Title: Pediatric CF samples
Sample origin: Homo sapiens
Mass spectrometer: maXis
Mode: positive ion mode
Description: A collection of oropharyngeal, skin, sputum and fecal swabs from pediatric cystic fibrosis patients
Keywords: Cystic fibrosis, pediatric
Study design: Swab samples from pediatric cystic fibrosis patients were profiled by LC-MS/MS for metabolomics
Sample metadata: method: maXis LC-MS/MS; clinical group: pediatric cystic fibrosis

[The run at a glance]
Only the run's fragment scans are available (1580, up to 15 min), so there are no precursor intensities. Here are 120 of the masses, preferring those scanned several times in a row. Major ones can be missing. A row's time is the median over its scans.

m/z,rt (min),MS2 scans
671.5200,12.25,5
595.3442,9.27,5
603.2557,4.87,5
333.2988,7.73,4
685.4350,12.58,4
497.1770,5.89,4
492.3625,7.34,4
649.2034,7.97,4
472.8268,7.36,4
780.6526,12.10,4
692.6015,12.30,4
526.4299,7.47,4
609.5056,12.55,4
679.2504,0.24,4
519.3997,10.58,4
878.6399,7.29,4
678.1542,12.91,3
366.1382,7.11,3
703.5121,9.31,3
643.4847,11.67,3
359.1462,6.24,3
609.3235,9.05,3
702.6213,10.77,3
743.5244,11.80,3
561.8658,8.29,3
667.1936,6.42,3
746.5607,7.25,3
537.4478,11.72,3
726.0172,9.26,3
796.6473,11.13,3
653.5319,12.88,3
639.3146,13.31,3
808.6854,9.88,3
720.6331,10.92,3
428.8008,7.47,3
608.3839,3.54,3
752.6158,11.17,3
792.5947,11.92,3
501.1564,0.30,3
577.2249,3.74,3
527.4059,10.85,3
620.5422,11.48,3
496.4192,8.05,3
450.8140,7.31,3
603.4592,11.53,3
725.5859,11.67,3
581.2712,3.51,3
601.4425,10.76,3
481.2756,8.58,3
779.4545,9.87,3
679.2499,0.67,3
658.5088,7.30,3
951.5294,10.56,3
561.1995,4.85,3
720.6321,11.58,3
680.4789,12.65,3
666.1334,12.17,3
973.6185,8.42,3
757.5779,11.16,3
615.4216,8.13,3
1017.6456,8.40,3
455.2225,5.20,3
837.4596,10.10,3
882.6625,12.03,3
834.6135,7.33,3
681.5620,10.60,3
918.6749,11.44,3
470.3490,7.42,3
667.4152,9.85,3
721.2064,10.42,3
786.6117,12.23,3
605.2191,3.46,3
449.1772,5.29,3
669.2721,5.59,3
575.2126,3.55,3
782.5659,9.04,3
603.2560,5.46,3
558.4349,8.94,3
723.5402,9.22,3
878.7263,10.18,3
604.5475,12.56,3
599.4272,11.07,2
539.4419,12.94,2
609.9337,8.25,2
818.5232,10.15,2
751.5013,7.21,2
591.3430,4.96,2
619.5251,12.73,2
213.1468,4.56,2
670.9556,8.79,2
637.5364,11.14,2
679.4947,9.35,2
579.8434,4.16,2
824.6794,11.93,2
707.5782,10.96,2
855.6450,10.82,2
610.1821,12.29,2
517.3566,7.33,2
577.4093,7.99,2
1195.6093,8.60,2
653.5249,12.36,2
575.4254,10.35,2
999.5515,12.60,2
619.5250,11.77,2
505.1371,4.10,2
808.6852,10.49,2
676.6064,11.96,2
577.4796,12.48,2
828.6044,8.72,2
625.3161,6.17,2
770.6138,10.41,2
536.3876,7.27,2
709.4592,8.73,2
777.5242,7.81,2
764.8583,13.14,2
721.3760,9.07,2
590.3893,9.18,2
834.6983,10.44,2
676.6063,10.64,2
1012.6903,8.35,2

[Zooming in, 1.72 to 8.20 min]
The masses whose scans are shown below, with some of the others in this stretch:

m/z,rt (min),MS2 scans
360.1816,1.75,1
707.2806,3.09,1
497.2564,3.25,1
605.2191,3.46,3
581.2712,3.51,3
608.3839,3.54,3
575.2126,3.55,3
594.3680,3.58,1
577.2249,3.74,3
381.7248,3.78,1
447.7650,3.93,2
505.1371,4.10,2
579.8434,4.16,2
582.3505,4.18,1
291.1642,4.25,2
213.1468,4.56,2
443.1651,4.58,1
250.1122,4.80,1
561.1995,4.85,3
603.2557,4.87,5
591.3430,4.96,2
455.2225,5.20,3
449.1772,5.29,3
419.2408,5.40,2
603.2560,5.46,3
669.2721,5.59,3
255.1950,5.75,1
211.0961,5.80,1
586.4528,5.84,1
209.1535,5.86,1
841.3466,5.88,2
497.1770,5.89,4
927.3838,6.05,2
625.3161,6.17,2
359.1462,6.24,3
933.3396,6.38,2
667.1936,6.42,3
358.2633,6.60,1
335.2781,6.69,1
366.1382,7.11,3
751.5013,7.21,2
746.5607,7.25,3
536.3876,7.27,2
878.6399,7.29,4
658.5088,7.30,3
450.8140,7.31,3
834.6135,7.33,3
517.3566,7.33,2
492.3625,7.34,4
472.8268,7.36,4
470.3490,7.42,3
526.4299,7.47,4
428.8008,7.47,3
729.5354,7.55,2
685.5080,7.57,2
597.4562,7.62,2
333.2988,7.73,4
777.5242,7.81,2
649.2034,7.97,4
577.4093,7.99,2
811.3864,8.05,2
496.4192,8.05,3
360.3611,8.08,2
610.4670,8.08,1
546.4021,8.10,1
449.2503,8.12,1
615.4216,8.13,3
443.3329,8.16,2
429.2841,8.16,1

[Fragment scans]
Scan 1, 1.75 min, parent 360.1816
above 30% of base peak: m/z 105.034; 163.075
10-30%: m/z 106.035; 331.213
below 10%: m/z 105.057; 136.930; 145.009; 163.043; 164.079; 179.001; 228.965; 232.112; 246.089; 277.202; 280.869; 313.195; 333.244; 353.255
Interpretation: Best ion formula, uncertain: C20H26NO5+.

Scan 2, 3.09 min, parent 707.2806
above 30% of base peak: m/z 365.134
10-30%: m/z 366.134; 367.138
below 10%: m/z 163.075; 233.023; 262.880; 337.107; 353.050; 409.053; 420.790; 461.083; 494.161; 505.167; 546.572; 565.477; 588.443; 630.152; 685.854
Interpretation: Best ion formula, uncertain: C40H44NaO10+. Confidence 0.57.
Peak formulas, by exact mass: 461.083 = C23H18NaO9+ | 365.134 = C20H22NaO5+ | 337.107 = C20H17O5+

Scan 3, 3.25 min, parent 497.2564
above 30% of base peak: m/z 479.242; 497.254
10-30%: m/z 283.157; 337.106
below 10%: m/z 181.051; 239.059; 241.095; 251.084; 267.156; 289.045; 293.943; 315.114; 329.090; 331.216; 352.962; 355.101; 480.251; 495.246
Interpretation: Tentative formulas, best first: C27H34FN4O4+ 0.11.

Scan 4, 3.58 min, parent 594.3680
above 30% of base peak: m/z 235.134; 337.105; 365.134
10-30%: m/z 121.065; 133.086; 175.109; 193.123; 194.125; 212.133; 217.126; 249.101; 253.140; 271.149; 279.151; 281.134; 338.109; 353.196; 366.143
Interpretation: By mass alone: 133.086 C6H13O3+. Often a marker: 133.086 (polyethylene glycol unit); isomers are possible.

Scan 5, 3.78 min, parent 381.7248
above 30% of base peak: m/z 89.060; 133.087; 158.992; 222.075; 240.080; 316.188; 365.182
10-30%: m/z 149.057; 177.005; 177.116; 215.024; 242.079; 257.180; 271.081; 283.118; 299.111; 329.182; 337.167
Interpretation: By mass alone: 89.060 C4H9O2+. Often a marker: 89.060 (polyethylene glycol unit); isomers are possible.

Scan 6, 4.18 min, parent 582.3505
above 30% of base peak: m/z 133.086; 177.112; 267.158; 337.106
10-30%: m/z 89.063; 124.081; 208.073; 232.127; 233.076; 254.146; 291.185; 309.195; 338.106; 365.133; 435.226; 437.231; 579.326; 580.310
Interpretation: By mass alone: 133.086 C6H13O3+. Often a marker: 133.086 (polyethylene glycol unit); isomers are possible.

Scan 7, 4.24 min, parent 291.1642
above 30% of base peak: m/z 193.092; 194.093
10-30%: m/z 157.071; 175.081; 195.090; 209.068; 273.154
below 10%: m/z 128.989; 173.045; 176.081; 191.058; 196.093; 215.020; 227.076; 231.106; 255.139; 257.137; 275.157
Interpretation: Losses from the precursor: H2O to 273.154. Tentative formulas, best first: C11H23N4O5+ 0.24.

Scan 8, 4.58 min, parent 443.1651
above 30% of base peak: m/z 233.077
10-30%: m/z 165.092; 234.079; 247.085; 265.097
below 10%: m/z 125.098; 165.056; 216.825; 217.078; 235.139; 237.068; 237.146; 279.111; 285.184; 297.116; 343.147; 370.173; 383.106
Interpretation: Best ion formula, uncertain: C22H28NaO8+. This scan alone may not settle the call. Confidence 0.83.
Peak formulas, by exact mass: 285.184 = C19H25O2+ | 237.146 = C12H22NaO3+ | 233.077 = C11H14NaO4+

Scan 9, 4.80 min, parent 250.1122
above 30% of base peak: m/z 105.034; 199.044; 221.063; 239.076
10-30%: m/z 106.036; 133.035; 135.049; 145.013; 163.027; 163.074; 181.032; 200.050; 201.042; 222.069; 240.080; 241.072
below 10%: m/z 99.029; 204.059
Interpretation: Unknown.

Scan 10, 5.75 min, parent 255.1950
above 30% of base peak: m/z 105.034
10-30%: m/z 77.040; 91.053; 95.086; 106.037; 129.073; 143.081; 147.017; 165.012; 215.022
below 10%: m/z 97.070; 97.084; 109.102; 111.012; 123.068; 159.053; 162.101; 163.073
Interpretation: Best ion formula, uncertain: C15H27O3+.

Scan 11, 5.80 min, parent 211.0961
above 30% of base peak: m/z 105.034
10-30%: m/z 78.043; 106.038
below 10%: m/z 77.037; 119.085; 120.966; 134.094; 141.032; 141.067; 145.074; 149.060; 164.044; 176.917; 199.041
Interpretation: Best ion formula, uncertain: C11H15O4+. Confidence 0.68.
Peak formulas, by exact mass: 149.060 = C9H9O2+ loss of C2H6O2 | 119.085 = C9H11+ loss of C2H4O4 | 105.034 = C7H5O+
Chance of each structure for C11H14O4 [M+H]+: 2-(2-Hydroxyethoxy)ethyl benzoate, O=C(OCCOCCO)c1ccccc1, p=38% | not listed, p=62%

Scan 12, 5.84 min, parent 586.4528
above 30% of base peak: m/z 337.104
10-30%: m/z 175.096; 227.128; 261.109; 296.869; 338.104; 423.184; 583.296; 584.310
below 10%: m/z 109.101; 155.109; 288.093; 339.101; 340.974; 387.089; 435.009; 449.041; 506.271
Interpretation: By mass alone: 109.101 C8H13+.

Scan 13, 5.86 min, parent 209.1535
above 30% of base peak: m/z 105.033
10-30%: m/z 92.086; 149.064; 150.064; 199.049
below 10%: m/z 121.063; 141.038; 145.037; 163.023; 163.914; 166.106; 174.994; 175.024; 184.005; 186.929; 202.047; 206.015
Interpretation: Best ion formula, uncertain: C13H21O2+. The call may need more than this one scan. Confidence 0.81.
Peak formulas, by exact mass: 105.033 = C7H5O+

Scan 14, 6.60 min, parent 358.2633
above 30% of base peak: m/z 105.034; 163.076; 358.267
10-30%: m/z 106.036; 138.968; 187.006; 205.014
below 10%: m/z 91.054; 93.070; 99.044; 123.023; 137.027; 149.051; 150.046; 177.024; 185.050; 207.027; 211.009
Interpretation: By mass alone: 99.044 C5H7O2+, 93.070 C7H9+, 91.054 C7H7+.

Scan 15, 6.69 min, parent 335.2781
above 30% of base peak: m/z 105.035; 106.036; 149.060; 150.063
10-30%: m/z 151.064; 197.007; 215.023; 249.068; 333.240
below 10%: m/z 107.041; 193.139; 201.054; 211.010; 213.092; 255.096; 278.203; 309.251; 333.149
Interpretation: Not annotated.

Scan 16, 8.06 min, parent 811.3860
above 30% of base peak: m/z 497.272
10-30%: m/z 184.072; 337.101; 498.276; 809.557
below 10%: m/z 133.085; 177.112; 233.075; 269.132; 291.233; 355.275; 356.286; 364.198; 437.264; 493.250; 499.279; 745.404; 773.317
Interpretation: Ion C42H60NaO14+, likely [M+Na]+ of C42H60O14; structure open. Confidence 0.73.
Peak formulas, by exact mass: 493.250 = C19H41O14+

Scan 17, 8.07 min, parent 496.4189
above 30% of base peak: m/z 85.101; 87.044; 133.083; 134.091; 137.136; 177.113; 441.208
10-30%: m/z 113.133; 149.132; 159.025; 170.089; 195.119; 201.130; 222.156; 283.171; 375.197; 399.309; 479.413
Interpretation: Best ion formula, uncertain: C26H58NO7+. Much of the strong signal is not assigned to this ion.

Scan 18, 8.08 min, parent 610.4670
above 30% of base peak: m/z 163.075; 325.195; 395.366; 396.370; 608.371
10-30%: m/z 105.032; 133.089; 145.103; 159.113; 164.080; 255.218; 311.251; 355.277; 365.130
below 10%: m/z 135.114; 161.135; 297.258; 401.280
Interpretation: Ion formula C35H64NO7+; adduct and structure open. This scan alone may not settle the call. Much of the strong signal is not assigned to this ion.

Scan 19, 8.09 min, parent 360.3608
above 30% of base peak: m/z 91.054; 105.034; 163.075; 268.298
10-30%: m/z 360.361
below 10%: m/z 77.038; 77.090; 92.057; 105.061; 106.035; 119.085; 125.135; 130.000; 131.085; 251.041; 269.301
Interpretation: Ion formula C25H46N+; adduct and structure open. Much of the strong signal is not assigned to this ion.

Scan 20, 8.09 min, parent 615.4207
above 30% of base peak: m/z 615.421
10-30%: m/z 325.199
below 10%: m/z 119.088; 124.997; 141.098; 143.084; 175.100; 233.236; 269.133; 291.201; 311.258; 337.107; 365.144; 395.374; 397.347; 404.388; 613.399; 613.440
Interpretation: Best ion formula, uncertain: C35H60NaO7+. This scan alone may not settle the call.

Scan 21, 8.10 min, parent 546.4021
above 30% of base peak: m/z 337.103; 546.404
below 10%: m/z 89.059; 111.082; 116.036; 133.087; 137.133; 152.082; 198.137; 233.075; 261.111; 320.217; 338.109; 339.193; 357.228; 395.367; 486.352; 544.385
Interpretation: By mass alone: 137.133 C10H17+, 89.059 C4H9O2+.

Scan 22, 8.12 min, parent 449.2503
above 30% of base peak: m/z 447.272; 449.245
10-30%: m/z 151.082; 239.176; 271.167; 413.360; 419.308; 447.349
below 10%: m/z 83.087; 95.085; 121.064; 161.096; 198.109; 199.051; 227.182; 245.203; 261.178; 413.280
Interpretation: Best ion formula, uncertain: C23H38NaO7+. Another ion of the same compound would help confirm this. Much of the strong signal is not assigned to this ion.

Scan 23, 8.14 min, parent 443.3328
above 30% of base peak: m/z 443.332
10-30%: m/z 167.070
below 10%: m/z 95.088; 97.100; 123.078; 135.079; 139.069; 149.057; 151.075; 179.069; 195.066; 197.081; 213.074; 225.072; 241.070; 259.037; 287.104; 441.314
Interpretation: By mass alone: 167.070 C9H11O3+, 151.075 C9H11O2+, 97.100 C7H13+.

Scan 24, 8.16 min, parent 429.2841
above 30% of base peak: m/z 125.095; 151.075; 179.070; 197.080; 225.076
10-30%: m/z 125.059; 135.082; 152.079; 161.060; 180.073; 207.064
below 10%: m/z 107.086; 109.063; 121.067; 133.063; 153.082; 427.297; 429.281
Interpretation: Ion C23H41O7+, likely [M+H]+ of C23H40O7; structure open. Confidence 0.83.
Peak formulas, by exact mass: 429.281 = C23H41O7+ (precursor) | 225.076 = C11H13O5+ | 207.064 = C11H11O4+ | 197.080 = C10H13O4+ | 179.070 = C10H11O3+ | 151.075 = C9H11O2+ | 125.095 = C8H13O+ | 125.059 = C7H9O2+ | 107.086 = C8H11+

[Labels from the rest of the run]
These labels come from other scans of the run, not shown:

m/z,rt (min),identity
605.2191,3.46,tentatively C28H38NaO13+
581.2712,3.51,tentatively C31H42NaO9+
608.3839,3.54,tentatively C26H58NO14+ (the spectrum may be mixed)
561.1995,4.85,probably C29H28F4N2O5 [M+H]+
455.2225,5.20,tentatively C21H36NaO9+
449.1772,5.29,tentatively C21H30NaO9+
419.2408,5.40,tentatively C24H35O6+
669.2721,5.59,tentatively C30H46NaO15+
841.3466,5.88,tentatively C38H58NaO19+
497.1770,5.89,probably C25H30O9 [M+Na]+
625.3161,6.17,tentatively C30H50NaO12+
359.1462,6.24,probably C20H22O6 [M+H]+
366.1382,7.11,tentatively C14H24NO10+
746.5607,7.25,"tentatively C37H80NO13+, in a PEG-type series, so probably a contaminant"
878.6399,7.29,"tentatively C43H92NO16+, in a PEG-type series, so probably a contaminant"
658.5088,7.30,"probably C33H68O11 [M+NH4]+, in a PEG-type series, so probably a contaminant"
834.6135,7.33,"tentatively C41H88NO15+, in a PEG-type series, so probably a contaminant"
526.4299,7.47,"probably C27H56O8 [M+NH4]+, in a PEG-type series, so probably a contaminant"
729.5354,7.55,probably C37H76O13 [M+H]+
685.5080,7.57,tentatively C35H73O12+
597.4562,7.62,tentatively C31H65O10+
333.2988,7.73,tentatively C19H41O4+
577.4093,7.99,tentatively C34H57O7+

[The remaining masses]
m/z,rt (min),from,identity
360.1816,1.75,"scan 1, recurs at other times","tentatively C20H26NO5+ (perhaps background, or a peak's tail)"
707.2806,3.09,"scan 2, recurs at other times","tentatively C40H44NaO10+ (perhaps background, or a peak's tail)"
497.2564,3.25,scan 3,unlabelled
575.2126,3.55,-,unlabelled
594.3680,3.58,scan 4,unlabelled
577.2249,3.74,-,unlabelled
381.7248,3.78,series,"likely an ethoxylated polymer, in a series 44.026 Da apart in neutral mass"
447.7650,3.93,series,"likely an ethoxylated polymer, in a series 44.026 Da apart in neutral mass"
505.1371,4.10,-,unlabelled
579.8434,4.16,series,"likely an ethoxylated polymer, in a series 44.026 Da apart in neutral mass"
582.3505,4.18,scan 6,unlabelled
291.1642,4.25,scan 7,unlabelled
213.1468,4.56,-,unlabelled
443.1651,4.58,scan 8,tentatively C22H28NaO8+
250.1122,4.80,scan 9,unlabelled
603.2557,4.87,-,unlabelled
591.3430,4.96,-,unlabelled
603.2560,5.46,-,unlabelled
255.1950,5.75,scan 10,tentatively C15H27O3+
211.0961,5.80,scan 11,tentatively C11H15O4+
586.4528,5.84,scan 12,unlabelled
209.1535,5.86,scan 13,tentatively C13H21O2+
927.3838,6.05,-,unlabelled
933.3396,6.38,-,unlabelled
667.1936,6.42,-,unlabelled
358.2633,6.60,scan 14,unlabelled
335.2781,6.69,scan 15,unlabelled
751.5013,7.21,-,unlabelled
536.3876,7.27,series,"likely an ethoxylated polymer, in a series 44.026 Da apart in neutral mass"
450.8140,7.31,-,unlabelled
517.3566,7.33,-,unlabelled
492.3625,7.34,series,"likely an ethoxylated polymer, in a series 44.026 Da apart in neutral mass"
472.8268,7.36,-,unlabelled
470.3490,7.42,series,"likely an ethoxylated polymer, in a series 44.026 Da apart in neutral mass"
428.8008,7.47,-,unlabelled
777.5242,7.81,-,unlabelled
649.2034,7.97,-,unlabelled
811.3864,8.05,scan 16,probably C42H60O14 [M+Na]+
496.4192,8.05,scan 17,tentatively C26H58NO7+ (the spectrum may be mixed)
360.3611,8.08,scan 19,probably C25H46N+ (the spectrum may be mixed)
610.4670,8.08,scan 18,probably C35H64NO7+ (the spectrum may be mixed)
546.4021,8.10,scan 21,unlabelled
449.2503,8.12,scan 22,tentatively C23H38NaO7+ (the spectrum may be mixed)
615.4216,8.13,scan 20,tentatively C35H60NaO7+
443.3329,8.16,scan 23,unlabelled
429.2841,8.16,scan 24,probably C23H40O7 [M+H]+